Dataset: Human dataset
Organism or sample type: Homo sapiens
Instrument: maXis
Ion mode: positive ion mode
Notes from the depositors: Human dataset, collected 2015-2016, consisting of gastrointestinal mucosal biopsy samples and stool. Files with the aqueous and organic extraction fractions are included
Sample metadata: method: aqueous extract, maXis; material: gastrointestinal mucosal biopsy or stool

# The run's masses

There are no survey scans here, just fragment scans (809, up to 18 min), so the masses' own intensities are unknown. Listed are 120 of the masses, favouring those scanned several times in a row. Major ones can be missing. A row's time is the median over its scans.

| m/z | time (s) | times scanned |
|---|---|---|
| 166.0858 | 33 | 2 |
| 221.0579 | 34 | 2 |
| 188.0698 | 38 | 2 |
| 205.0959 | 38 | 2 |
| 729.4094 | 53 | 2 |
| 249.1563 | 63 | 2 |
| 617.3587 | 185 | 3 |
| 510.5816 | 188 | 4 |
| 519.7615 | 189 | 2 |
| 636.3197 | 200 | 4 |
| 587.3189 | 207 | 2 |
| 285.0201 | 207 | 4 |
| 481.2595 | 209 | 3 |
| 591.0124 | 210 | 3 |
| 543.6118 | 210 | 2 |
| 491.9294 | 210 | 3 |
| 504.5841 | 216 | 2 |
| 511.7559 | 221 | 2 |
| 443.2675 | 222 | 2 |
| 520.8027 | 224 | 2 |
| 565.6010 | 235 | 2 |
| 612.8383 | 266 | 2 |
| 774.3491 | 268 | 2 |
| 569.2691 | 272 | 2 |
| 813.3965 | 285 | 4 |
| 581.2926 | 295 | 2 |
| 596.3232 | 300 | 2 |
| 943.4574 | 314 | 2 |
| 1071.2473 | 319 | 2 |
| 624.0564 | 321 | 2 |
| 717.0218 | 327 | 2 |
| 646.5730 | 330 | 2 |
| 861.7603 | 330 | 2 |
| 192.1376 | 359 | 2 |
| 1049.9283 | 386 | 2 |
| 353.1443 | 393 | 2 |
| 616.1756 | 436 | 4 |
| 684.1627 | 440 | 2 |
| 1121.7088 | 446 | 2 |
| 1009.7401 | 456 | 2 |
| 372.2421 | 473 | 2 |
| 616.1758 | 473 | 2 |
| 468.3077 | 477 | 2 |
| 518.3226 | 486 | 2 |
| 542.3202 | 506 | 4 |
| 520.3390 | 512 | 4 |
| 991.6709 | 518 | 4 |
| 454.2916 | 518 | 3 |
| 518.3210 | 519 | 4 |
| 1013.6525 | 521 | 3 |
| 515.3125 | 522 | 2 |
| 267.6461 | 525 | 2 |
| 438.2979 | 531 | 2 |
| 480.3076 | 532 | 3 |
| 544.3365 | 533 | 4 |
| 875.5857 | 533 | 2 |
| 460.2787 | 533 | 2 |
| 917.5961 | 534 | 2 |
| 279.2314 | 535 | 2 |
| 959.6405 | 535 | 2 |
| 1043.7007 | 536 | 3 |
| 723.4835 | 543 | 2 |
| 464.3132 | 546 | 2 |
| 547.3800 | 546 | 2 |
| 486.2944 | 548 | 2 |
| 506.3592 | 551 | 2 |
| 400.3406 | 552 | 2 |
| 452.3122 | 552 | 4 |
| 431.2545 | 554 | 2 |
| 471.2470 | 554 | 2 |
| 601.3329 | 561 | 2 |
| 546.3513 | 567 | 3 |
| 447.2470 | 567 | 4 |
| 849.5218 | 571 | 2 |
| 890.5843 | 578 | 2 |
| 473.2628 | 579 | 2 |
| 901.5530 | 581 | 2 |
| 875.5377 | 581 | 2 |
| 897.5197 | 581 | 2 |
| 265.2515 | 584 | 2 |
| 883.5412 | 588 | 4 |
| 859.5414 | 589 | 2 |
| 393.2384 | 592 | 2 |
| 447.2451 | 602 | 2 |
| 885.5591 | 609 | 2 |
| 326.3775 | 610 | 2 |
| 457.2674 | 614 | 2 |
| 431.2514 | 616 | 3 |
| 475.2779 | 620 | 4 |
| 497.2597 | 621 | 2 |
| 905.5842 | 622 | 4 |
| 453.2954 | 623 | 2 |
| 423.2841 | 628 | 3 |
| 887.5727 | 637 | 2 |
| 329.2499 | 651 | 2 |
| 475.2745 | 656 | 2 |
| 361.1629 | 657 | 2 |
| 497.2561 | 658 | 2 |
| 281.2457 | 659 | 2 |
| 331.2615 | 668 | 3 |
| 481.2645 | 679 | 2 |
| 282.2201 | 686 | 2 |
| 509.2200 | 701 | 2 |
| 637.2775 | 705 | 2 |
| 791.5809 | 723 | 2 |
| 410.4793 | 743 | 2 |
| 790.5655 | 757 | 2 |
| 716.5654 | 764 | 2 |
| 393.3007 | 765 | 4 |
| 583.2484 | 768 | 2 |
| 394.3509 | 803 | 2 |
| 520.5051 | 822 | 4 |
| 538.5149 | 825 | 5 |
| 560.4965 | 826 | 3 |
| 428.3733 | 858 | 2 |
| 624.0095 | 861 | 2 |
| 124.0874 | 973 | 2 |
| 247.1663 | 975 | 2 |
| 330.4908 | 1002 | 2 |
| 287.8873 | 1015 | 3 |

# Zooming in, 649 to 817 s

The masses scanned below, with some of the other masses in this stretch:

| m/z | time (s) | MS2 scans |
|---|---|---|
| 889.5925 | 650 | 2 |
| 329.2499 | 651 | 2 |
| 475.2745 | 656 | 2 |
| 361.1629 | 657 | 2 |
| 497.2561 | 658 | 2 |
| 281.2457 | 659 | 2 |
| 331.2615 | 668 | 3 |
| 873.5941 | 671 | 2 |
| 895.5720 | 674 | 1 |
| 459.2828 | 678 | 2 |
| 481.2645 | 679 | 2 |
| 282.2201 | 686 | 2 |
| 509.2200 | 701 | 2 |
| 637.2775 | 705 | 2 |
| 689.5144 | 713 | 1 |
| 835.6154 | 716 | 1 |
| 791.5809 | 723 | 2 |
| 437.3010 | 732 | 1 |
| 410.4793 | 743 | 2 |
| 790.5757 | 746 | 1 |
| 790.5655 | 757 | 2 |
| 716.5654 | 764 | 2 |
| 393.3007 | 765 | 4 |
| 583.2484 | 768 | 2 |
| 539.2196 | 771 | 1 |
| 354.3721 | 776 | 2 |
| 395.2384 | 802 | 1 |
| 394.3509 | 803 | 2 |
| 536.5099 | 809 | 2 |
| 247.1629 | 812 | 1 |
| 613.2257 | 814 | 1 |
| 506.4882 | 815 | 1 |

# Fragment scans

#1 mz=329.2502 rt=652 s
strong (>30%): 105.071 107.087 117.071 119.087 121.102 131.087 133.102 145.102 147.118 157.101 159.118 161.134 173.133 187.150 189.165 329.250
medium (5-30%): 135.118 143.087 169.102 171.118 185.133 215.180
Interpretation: The ion is C22H33O2+.
Peaks: 105.071 C8H9+; 107.087 C8H11+; 117.071 C9H9+; 119.087 C9H11+; 121.102 C9H13+; 133.102 C10H13+; 135.118 C10H15+; 143.087 C11H11+; 145.102 C11H13+; 147.118 C11H15+; 157.101 C12H13+; 169.102 C13H13+; 173.133 C13H17+; 185.133 C14H17+; 189.165 C14H21+; 215.180 C16H23+; 329.250 C22H33O2+ (precursor)

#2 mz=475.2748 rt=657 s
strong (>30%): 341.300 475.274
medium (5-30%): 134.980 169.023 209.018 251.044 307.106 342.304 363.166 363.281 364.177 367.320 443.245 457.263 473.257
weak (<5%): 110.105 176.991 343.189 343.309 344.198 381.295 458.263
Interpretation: Neutral losses: H2O to 457.263. By mass alone: 169.023 C6H5N2O4+. Formula: undetermined. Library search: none.

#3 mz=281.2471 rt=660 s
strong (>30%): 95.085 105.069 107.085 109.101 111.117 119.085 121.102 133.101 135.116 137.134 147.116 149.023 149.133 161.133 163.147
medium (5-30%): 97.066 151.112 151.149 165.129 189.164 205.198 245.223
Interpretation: Ion C18H33O2+, likely [M+H]+ of C18H32O2; structure open.
Peaks: 95.085 C7H11+; 97.066 C6H9O+; 105.069 C8H9+; 107.085 C8H11+; 109.101 C8H13+; 111.117 C8H15+; 119.085 C9H11+; 121.102 C9H13+; 133.101 C10H13+; 135.116 C10H15+; 137.134 C10H17+; 147.116 C11H15+; 149.133 C11H17+; 151.112 C10H15O+; 151.149 C11H19+; 163.147 C12H19+

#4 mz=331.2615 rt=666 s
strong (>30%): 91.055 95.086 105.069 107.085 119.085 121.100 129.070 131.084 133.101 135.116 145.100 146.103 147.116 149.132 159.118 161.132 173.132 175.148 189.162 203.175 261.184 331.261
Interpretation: Probably FA 22:5, C22H34O2, as [M+H]+. This scan alone may not settle the call.
Peaks: 91.055 C7H7+; 95.086 C7H11+; 105.069 C8H9+; 107.085 C8H11+; 119.085 C9H11+; 121.100 C9H13+; 129.070 C10H9+; 131.084 C10H11+; 133.101 C10H13+; 135.116 C10H15+; 145.100 C11H13+; 147.116 C11H15+; 149.132 C11H17+; 159.118 C12H15+; 161.132 C12H17+; 173.132 C13H17+; 175.148 C13H19+; 189.162 C14H21+; 261.184 C17H25O2+ (C5H10 lost); 331.261 C22H35O2+ (precursor)

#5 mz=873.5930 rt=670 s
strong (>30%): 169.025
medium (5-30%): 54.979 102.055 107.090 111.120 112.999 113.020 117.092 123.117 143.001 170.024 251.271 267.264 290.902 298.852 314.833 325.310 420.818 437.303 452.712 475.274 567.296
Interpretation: By mass alone: 123.117 C9H15+, 117.092 C6H13O2+, 102.055 C4H8NO2+. Formula: undetermined. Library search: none.

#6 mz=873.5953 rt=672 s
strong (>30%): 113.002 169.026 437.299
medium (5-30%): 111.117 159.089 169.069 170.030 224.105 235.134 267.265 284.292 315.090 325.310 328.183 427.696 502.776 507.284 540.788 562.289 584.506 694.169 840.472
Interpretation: By mass alone: 111.117 C8H15+. Formula: undetermined. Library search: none.

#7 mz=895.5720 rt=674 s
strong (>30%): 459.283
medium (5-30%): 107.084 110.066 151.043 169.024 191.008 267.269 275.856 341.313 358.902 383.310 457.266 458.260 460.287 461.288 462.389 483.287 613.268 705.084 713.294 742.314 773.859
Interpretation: Ion formula probably C48H89KO10P+. This ion alone may not settle the call.
Peaks: 267.269 C18H35O+

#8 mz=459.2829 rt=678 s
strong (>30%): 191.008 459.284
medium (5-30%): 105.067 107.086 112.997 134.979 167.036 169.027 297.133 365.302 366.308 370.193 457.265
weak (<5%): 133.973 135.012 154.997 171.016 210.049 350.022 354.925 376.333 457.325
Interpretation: By mass alone: 107.086 C8H11+. Formula: undetermined. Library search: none.

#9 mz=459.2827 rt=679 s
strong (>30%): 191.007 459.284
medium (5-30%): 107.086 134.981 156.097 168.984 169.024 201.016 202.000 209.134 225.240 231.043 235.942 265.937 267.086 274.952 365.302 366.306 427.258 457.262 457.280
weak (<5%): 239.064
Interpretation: Neutral losses: CH4O to 427.258. By mass alone: 107.086 C8H11+. Formula: undetermined. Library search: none.

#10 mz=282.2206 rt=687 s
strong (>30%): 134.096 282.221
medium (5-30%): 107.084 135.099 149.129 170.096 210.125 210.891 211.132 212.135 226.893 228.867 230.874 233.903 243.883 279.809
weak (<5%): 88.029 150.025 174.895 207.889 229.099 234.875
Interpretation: [M+H]+ of C20H27N; probably DBDPA, CC(C)(C)c1ccc(Nc2ccc(C(C)(C)C)cc2)cc1 or a near isomer.
Peaks: 134.096 C9H12N+; 170.096 C12H12N+; 282.221 C20H28N+ (precursor)
Structure candidates for C20H27N [M+H]+, most likely first: DBDPA, CC(C)(C)c1ccc(Nc2ccc(C(C)(C)C)cc2)cc1: 0.47; N-phenyl-4-(2,4,4-trimethylpentan-2-yl)aniline, CC(C)(C)CC(C)(C)c1ccc(Nc2ccccc2)cc1: 0.15; other: 0.38

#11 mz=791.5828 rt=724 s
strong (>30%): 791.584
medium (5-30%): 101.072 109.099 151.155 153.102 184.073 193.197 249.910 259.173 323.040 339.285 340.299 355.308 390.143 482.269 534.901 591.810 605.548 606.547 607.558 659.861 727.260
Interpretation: Ion formula probably C46H81NO7P+. What was isolated is the M+1 isotope of that ion.

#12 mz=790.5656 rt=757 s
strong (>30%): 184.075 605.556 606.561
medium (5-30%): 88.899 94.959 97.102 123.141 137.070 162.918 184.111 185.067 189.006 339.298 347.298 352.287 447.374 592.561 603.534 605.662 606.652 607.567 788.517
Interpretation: Probably PC O-38:7, C46H80NO7P, as [M+H]+. This scan alone may not settle the call.
Peaks: 97.102 C7H13+; 184.075 C12H10NO+; 352.287 C21H38NO3+; 603.534 C39H71O4+

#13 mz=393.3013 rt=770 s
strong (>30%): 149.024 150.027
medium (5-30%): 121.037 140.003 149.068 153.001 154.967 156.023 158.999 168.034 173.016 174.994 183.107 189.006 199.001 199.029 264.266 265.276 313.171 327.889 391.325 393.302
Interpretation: Formula: undetermined. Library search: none.

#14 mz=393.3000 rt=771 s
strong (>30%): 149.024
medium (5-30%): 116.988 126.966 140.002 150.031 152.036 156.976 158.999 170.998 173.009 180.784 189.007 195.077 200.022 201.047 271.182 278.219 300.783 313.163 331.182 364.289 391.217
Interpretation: Ion formula probably C22H42NaO4+. This scan alone may not settle the call. Some main peaks are unassigned, so the spectrum may be mixed.

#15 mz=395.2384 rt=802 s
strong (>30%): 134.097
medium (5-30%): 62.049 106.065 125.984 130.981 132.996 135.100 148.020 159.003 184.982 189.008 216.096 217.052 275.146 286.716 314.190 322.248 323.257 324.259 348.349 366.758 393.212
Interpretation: By mass alone: 134.097 C9H12N+, 106.065 C7H8N+. Formula: undetermined. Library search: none.

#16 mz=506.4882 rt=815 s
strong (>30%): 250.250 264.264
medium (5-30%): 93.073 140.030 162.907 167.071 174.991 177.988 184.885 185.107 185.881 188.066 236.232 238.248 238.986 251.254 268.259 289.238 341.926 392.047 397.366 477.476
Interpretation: Ion formula probably C33H64NO2+. This scan alone may not settle the call. Some main peaks are unassigned, so the spectrum may be mixed.

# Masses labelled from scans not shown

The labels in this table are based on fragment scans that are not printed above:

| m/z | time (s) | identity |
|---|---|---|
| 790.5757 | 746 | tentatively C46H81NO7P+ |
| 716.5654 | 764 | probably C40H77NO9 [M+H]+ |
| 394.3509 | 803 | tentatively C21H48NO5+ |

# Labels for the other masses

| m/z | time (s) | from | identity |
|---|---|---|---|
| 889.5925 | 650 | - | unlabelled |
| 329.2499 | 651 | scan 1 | C22H33O2+ |
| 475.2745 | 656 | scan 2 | unlabelled |
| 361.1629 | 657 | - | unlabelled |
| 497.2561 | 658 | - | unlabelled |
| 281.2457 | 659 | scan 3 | probably C18H32O2 [M+H]+ |
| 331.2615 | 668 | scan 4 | likely FA 22:5, C22H34O2 [M+H]+ |
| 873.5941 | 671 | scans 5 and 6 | unlabelled |
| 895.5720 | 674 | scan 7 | tentatively C48H89KO10P+ |
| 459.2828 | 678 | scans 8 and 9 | unlabelled |
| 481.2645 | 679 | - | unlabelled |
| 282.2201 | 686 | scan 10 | likely DBDPA or an isomer, C20H27N [M+H]+, usually a lab contaminant |
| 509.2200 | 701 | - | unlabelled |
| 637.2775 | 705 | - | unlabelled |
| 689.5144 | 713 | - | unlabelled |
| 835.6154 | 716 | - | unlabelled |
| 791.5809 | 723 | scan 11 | perhaps an isotope peak of C46H81NO7P+ |
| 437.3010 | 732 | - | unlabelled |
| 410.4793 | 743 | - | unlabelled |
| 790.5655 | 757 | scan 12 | likely PC O-38:7, C46H80NO7P [M+H]+ |
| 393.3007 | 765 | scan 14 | tentatively C22H42NaO4+ (the spectrum may be mixed) |
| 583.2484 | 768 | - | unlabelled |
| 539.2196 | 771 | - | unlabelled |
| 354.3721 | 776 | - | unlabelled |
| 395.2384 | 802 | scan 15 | unlabelled |
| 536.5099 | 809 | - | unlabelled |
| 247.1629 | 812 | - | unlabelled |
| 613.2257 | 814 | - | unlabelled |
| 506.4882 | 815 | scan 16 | tentatively C33H64NO2+ (the spectrum may be mixed) |